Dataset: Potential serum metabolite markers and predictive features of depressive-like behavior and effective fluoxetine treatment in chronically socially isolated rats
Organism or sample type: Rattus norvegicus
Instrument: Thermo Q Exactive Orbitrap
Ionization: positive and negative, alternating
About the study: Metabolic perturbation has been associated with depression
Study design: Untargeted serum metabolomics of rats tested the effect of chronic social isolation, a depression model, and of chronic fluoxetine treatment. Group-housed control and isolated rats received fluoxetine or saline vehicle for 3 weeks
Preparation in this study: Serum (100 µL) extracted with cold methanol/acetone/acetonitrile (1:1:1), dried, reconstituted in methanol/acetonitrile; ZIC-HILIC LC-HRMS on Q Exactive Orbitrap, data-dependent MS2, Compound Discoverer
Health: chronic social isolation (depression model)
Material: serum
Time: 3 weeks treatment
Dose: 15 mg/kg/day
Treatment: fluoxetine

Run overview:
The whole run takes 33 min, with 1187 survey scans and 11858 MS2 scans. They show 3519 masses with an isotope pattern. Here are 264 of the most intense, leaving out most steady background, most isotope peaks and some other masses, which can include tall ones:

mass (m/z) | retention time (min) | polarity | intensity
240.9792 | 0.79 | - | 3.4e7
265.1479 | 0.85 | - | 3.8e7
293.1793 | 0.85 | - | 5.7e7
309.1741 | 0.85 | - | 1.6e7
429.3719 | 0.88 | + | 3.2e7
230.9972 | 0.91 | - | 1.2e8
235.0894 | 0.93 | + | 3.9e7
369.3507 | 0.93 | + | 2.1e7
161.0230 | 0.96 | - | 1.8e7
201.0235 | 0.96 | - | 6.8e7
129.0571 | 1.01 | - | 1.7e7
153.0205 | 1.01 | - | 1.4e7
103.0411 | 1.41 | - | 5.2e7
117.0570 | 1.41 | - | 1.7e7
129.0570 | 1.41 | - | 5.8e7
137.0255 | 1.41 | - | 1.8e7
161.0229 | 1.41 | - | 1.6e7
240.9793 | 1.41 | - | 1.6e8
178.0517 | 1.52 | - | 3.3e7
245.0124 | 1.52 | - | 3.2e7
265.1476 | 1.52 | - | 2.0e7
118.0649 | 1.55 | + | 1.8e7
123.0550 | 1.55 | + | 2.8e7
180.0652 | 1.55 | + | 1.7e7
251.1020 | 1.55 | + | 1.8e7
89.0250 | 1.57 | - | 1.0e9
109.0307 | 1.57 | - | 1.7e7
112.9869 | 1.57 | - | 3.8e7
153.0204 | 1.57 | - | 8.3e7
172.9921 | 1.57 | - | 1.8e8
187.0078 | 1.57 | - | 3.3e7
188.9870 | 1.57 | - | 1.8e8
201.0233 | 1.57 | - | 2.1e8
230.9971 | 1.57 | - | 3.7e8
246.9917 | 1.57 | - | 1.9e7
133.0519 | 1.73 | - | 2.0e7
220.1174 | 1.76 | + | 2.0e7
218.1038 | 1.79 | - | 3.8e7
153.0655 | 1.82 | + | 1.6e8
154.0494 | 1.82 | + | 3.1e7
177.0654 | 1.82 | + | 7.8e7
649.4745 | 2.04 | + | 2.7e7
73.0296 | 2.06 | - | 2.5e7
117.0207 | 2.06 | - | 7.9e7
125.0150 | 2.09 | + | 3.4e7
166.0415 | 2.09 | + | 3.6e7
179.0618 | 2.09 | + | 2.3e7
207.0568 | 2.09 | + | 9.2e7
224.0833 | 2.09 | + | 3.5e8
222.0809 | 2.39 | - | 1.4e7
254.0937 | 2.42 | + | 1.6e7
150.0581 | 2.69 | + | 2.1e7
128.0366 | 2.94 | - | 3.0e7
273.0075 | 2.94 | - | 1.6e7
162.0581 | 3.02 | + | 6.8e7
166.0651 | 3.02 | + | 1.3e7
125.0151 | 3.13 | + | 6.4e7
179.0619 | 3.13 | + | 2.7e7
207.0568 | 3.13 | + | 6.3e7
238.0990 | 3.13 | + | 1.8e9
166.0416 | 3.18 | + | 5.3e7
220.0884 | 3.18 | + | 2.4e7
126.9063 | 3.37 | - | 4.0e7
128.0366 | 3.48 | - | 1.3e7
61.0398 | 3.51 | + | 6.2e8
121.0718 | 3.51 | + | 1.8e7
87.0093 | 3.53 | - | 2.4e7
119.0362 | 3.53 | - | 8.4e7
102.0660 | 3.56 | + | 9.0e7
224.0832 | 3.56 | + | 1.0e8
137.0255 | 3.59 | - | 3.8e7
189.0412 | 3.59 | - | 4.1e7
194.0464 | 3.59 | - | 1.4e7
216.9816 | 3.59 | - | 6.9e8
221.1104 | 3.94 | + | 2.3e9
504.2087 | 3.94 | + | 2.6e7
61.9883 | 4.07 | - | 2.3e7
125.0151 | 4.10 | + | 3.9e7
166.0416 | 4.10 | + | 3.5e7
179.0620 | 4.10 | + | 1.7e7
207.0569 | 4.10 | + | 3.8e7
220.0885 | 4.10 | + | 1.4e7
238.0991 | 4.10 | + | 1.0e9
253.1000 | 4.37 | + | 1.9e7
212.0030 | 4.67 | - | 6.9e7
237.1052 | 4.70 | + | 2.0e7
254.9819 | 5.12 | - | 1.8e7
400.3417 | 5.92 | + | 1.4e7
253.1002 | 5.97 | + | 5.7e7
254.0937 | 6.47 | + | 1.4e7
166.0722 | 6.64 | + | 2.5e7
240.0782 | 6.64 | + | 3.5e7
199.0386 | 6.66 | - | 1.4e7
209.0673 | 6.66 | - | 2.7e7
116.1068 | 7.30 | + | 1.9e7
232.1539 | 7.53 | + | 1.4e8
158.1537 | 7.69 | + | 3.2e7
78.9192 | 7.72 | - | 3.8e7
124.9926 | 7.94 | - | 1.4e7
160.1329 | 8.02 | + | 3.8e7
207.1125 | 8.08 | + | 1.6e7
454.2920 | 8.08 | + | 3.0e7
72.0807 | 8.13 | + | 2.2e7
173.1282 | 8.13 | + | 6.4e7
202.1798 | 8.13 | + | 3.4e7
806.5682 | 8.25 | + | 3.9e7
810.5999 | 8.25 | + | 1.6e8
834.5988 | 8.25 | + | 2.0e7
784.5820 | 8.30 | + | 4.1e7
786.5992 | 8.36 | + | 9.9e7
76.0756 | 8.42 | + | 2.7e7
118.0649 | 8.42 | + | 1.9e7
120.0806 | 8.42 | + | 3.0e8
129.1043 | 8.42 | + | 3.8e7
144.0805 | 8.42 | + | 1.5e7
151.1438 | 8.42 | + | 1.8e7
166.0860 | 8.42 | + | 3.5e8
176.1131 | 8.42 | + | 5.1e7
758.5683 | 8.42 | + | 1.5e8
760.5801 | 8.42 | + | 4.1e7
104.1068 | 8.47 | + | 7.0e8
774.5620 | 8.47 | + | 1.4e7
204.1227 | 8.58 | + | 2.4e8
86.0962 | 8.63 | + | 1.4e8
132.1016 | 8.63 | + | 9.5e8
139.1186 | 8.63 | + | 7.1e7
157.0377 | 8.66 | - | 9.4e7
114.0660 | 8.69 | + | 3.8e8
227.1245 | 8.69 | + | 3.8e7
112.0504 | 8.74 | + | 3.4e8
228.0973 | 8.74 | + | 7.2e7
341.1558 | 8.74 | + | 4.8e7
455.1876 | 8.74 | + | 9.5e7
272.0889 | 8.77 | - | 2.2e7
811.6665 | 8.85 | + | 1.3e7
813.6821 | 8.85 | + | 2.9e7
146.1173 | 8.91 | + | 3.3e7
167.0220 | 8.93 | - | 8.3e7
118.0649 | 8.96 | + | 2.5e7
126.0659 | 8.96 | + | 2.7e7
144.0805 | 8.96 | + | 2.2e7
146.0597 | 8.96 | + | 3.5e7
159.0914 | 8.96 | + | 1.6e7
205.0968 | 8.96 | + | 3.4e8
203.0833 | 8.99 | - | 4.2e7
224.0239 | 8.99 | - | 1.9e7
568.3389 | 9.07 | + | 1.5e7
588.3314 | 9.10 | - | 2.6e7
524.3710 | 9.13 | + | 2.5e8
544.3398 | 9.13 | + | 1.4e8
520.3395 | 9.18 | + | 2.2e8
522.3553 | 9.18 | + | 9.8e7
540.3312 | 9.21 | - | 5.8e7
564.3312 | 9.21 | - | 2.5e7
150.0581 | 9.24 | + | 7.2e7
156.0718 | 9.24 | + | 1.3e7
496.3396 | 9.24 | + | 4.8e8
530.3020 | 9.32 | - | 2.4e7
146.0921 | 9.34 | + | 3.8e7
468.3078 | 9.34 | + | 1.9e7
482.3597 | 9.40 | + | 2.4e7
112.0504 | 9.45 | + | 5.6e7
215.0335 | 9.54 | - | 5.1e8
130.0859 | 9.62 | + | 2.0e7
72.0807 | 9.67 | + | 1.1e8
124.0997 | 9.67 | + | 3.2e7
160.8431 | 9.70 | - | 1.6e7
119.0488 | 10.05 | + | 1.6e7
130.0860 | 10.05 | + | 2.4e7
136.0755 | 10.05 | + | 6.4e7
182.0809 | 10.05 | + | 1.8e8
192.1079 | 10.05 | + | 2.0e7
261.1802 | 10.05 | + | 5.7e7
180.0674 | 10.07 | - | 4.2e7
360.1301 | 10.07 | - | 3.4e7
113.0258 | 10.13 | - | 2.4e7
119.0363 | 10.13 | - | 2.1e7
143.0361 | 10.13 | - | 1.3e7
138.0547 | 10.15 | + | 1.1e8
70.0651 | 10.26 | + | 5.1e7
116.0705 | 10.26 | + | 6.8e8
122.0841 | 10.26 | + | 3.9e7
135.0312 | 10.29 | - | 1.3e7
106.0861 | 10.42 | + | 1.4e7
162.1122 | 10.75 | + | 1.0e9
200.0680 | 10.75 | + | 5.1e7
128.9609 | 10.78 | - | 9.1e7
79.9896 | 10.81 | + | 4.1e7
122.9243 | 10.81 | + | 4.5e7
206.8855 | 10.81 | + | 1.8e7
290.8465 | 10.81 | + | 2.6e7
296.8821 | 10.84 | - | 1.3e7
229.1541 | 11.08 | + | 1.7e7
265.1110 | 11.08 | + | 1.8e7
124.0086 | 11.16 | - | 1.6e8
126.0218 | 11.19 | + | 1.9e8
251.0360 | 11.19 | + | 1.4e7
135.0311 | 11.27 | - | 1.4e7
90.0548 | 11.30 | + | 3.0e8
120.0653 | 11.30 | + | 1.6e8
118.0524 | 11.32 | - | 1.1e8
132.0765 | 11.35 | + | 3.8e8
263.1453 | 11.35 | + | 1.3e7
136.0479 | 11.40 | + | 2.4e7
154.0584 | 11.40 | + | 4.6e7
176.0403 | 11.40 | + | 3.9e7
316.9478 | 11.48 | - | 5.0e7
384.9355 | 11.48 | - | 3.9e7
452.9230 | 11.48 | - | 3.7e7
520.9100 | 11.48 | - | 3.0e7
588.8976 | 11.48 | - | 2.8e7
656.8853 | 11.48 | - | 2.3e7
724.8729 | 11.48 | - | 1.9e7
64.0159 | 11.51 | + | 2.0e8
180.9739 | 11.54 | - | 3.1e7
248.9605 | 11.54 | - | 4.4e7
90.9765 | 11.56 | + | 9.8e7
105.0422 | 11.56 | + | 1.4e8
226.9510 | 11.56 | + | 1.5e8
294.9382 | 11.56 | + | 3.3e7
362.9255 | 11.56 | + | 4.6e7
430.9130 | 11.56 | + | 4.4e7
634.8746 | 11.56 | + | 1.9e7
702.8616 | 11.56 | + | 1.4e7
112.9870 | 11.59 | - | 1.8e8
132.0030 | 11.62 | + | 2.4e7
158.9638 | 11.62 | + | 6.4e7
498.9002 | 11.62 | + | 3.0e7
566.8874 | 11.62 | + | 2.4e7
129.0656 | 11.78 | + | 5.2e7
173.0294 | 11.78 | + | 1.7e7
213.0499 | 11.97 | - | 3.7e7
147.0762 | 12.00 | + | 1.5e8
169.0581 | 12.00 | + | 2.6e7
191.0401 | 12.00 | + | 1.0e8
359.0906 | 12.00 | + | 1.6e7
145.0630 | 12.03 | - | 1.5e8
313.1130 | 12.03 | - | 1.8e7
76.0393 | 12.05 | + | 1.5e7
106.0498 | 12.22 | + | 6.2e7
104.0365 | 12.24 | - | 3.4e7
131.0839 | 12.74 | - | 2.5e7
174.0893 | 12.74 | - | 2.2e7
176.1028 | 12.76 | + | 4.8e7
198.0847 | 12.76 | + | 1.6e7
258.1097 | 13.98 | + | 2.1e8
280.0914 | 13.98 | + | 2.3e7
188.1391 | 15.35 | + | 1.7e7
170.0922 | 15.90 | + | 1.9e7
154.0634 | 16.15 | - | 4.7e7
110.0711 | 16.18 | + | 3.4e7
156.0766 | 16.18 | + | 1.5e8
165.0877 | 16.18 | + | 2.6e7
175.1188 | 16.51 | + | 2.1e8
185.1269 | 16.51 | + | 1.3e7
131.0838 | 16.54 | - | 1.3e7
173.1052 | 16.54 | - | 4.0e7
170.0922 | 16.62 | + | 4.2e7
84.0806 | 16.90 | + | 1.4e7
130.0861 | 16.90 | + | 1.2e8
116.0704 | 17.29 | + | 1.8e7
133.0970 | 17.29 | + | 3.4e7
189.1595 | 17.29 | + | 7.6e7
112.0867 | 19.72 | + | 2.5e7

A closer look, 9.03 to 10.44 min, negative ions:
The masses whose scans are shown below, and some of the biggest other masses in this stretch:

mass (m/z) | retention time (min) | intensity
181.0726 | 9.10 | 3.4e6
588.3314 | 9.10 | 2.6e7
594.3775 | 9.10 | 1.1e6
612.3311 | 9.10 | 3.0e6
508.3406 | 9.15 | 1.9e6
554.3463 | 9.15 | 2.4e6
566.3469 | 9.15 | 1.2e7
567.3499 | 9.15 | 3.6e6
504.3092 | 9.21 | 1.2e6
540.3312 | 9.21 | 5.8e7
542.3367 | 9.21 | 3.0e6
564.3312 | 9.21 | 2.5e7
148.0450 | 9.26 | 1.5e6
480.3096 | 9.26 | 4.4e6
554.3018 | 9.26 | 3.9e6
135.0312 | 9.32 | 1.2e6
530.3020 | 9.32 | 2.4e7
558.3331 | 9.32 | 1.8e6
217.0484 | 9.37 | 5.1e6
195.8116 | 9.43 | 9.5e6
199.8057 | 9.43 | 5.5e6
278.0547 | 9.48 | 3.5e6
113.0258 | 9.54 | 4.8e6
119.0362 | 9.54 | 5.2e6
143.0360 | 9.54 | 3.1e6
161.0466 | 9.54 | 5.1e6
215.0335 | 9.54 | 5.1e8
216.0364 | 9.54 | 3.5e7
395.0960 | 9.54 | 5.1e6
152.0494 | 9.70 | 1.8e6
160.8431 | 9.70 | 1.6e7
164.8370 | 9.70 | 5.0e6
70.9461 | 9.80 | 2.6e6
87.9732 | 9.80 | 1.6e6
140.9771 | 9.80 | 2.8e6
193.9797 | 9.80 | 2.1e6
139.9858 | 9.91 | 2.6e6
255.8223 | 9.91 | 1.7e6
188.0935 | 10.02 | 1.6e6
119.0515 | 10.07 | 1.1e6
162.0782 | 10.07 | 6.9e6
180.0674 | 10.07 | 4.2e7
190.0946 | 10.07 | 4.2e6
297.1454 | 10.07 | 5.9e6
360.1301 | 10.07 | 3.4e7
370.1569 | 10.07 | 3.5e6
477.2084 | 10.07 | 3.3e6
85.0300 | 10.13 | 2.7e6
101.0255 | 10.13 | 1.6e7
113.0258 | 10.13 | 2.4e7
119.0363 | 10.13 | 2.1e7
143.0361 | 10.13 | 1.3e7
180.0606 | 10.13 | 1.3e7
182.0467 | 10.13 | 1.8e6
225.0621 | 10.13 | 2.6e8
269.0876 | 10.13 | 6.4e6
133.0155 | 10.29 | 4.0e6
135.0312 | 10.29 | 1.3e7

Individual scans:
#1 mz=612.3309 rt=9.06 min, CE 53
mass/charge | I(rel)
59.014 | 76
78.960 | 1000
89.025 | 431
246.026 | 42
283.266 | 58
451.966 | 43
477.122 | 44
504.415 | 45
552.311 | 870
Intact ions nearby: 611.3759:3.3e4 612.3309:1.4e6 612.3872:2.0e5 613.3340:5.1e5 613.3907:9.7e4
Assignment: Ranked ion formulas (unconfirmed): C31H51NO9P-, score 0.62. The first would be C31H52NO9P as [M-H]-. Under C31H51NO9P-: fragments: 552.311 C29H47NO7P-, 283.266 C18H35O2-, 89.025 C3H5O3-, 78.960 O3P-, 59.014 C2H3O2-.

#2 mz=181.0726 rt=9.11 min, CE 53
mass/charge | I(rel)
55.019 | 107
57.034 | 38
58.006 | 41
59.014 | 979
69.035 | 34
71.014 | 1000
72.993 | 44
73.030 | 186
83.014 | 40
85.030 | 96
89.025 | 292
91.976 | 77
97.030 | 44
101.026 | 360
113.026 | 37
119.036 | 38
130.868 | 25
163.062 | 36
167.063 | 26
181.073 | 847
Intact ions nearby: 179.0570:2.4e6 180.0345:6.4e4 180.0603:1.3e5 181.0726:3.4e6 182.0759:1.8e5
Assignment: No annotation.

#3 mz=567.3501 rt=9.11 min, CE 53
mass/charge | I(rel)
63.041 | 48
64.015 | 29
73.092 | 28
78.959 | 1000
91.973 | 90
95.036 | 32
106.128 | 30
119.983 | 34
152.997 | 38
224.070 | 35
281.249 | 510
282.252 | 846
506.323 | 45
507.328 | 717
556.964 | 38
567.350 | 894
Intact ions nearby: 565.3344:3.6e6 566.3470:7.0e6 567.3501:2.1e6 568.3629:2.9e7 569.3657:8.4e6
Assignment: Ion formula probably C27H53NO9P-. What was isolated is the M+1 isotope of that ion.

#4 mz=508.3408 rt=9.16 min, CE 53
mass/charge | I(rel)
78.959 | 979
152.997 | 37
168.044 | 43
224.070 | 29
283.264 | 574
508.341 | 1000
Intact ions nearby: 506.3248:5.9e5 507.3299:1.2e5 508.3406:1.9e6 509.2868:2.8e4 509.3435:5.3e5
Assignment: Ion C25H51NO7P-, likely [M-H]- of C25H52NO7P; structure open. (p = 0.83).
Assigned peaks: 508.341: C25H51NO7P- precursor | 168.044: C4H11NO4P- | 78.959: O3P-
Possible structures for C25H52NO7P [M-H]- (probability): CCCCCCCCCCCCCCCCCC(=O)OCC(O)COP(=O)(O)OCCN(C)C, p=49% | 1-O-(2-methoxy-4Z-hexadecenyl)-glycero-3-phosphocholine, CCCCCCCCCCCC=CCC(COCC(O)COP(=O)([O-])OCC[N+](C)(C)C)OC, p=13% | other, p=38%

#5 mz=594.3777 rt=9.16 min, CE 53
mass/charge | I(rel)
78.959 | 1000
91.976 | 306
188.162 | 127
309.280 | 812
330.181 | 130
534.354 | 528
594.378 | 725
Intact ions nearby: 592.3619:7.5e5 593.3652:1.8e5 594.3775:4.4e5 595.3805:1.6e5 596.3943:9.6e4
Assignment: Ion C29H57NO9P-, likely [M+HCOO]- of C28H56NO7P; structure open.

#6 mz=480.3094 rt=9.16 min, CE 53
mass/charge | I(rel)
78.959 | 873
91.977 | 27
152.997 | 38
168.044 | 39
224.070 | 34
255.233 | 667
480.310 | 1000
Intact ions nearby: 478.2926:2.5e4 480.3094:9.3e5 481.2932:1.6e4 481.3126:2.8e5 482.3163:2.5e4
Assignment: Ion C23H47NO7P-, likely [M-H]- of C23H48NO7P; structure open. (p = 0.94).
Assigned peaks: 480.310: C23H47NO7P- precursor | 255.233: C16H31O2- | 168.044: C4H11NO4P- | 152.997: C3H6O5P- | 78.959: O3P-

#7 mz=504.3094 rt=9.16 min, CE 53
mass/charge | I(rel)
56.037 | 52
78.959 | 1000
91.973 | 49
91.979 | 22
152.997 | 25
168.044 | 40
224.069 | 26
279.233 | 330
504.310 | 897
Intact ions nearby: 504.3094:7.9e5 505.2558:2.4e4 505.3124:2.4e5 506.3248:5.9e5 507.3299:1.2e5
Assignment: Ion formula probably C25H47NO7P-. (p = 0.66).
Assigned peaks: 504.310: C25H47NO7P- precursor | 279.233: C18H31O2- | 78.959: O3P-
Possible structures for C25H48NO7P [M-H]- (probability): CCCCCC=CCC=CCCCCCCCC(=O)OCC(O)COP(=O)(O)OCCN(C)C (in silico), p=15% | other, p=85%

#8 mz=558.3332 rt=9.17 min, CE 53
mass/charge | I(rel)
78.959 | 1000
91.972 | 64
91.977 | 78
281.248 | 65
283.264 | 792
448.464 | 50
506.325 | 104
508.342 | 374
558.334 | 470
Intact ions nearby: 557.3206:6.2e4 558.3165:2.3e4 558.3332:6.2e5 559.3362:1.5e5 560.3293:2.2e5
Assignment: Tentatively the lipid LPC 18:0 (C26H54NO7P, [M+Cl]-). (p = 0.59).
Assigned peaks: 558.334: C26H54ClNO7P- precursor | 283.264: C18H35O2-

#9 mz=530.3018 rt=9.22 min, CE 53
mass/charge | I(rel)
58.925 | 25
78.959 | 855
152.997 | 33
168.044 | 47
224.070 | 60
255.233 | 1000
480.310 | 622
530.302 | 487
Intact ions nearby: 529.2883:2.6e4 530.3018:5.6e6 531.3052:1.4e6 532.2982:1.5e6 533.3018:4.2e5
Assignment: Probably LPC 16:0, C24H50NO7P, as [M+Cl]-. (p = 0.84).
Assigned peaks: 530.302: C24H50ClNO7P- precursor | 480.310: C23H47NO7P- loss of CH3Cl | 255.233: C16H31O2-

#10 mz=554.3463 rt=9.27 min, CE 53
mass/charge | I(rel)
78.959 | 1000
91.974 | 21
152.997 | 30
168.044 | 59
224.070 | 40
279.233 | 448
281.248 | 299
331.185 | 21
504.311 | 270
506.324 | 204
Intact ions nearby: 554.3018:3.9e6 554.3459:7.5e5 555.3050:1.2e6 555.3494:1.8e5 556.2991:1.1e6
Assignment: Comes out with scan 4, and the two masses fit one molecule, C25H52NO7P, as [M-H]- there and [M+HCOO]- here. The ion is then C26H53NO9P-.
Assigned peaks: 504.311: C25H47NO7P- | 224.070: C7H15NO5P- | 168.044: C4H11NO4P- | 78.959: O3P-

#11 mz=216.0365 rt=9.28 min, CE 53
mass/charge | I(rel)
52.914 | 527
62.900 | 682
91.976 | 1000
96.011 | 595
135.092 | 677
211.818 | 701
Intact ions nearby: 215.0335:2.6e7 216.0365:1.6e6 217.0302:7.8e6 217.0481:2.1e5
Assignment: Reads as inorganic or metal-containing ion. (p = 0.65)

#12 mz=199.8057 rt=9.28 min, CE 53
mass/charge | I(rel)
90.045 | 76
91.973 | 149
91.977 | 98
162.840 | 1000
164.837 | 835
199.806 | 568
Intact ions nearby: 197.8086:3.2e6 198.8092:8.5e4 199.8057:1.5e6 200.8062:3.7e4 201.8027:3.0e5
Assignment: Reads as inorganic or metal-containing ion. This scan alone may not settle the call. (p = 0.78)

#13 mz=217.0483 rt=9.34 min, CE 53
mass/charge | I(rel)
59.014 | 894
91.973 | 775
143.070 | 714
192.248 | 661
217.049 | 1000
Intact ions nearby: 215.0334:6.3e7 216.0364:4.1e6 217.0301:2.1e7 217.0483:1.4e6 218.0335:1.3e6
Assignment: Ion formula probably C6H14ClO6-. This scan alone may not settle the call. The spectrum may be mixed.

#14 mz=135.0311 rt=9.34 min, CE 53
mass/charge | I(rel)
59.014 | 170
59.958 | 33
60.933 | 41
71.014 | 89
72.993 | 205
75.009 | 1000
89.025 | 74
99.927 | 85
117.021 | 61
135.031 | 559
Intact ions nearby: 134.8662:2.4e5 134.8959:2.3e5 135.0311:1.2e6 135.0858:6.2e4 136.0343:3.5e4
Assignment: No annotation.

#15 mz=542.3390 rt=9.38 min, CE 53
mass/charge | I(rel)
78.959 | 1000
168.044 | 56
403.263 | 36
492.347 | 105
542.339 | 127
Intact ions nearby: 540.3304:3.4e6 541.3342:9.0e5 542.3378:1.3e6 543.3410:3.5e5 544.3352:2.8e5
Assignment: Ranked ion formulas (unconfirmed): C25H54NO7P2-, score 0.15.

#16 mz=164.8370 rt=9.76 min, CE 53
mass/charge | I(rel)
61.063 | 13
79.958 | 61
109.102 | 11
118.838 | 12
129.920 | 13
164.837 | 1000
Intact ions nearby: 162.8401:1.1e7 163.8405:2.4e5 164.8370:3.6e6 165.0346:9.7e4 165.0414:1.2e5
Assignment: Reads as inorganic or metal-containing ion. (p = 0.65)

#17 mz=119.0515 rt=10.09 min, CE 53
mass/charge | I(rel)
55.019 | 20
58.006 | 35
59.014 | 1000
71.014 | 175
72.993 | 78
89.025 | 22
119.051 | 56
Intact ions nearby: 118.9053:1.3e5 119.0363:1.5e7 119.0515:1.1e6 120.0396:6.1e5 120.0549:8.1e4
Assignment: Ion formula probably C8H7O-. Much of the strong signal is not assigned to this ion. The spectrum may be mixed.

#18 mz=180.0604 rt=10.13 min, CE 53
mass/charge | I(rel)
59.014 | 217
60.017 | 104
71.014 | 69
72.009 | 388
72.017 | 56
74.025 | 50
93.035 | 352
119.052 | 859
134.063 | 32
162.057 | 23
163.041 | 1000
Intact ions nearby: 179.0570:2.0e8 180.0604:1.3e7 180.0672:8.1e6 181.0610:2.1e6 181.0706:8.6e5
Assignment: Ion formula probably C7H7N4O2-. What was isolated is the M+1 isotope of that ion.

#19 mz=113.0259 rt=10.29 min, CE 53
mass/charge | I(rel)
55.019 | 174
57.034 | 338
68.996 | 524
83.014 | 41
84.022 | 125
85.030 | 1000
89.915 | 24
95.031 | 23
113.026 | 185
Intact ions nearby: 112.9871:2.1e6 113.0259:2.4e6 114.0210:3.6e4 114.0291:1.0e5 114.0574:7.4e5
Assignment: Unknown.

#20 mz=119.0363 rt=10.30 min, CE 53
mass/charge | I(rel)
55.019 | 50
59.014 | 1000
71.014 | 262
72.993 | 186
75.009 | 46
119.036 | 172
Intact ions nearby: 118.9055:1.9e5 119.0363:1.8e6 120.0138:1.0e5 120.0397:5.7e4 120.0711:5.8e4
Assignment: Ion formula probably C5H3N4-. Another ion of the same compound would help confirm this. Much of the strong signal is not assigned to this ion.

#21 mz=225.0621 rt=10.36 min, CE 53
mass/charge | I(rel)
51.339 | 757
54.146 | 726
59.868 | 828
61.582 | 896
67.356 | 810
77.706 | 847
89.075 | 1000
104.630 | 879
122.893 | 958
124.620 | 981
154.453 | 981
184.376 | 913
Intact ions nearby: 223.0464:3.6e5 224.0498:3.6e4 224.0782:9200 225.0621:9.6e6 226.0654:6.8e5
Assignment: Ion formula probably C8H9N4O4-. Another ion of the same compound would help confirm this. Much of the strong signal is not assigned to this ion.

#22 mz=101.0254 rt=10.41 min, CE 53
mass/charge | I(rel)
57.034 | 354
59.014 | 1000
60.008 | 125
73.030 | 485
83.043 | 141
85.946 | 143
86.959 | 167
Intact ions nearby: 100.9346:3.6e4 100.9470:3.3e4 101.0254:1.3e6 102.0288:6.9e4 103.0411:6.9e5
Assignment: Losses from the precursor: CO to 73.030.

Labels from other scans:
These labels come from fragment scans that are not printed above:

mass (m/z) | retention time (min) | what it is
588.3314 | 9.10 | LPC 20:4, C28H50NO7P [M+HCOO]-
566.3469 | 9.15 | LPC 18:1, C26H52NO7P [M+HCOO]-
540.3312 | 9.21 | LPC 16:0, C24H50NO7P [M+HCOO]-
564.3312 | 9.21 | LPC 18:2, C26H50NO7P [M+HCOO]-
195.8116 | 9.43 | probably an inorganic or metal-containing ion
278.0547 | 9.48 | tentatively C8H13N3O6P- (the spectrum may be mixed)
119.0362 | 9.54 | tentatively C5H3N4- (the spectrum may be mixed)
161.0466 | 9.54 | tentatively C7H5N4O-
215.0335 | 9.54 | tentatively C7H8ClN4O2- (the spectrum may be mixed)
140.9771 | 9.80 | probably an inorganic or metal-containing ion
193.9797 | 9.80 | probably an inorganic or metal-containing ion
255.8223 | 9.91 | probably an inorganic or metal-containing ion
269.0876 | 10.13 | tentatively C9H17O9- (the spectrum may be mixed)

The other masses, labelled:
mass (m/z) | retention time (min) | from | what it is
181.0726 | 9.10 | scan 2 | unknown
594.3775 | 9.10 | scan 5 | probably C28H56NO7P [M+HCOO]-
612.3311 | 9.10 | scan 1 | unknown
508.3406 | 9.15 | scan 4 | probably C25H52NO7P [M-H]-
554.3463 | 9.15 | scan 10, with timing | probably [M+HCOO]- of the molecule that gives 508.3406 (C25H52NO7P)
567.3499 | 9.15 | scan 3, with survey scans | probably an isotope peak of 566.3469
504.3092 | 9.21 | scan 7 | tentatively C25H47NO7P-
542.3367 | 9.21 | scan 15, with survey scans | probably an isotope peak of 540.3312
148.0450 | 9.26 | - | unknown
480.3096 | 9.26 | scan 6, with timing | C23H47NO7P-, probably an in-source fragment of the molecule that gives 530.3020 (likely LPC 16:0)
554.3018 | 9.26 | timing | probably [M+Cl]- of the molecule that gives 564.3312 (LPC 18:2)
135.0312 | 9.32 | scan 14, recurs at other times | unknown (perhaps background, or a peak's tail)
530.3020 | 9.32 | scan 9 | likely LPC 16:0, C24H50NO7P [M+Cl]-
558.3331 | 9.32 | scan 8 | tentatively LPC 18:0, C26H54NO7P [M+Cl]-
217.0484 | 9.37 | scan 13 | tentatively C6H14ClO6- (the spectrum may be mixed)
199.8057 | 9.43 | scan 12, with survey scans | probably an isotope peak of 197.8087
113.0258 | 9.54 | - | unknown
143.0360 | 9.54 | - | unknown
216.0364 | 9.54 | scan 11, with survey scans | probably an isotope peak of 215.0335
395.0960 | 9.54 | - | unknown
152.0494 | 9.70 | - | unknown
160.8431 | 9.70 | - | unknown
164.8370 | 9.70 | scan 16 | probably an inorganic or metal-containing ion
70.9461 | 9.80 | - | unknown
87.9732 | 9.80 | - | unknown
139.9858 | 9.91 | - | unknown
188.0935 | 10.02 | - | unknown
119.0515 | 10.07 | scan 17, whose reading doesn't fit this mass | unknown
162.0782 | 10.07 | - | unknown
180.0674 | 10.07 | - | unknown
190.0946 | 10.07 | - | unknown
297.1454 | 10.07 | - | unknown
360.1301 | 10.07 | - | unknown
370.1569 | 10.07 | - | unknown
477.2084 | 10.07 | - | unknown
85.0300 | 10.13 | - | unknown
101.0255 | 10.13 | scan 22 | unknown
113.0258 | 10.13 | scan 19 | unknown
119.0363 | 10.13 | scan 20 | tentatively C5H3N4- (the spectrum may be mixed)
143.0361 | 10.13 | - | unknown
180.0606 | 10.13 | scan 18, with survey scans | probably an isotope peak of 179.0570
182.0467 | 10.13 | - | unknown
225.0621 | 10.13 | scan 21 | tentatively C8H9N4O4- (the spectrum may be mixed)
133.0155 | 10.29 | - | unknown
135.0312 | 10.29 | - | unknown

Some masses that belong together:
- At 9.15 min, 2 masses probably come from one molecule, C25H52NO7P: 508.3406 [M-H]- and 554.3463 [M+HCOO]-.
- At 9.21 min, 2 masses probably come from one molecule, LPC 18:2 (C26H50NO7P): 564.3312 [M+HCOO]- and 554.3018 [M+Cl]-.
- At 9.32 min, 2 masses probably come from one molecule, likely LPC 16:0 (C24H50NO7P): 530.3020 [M+Cl]- and 480.3096 fragment.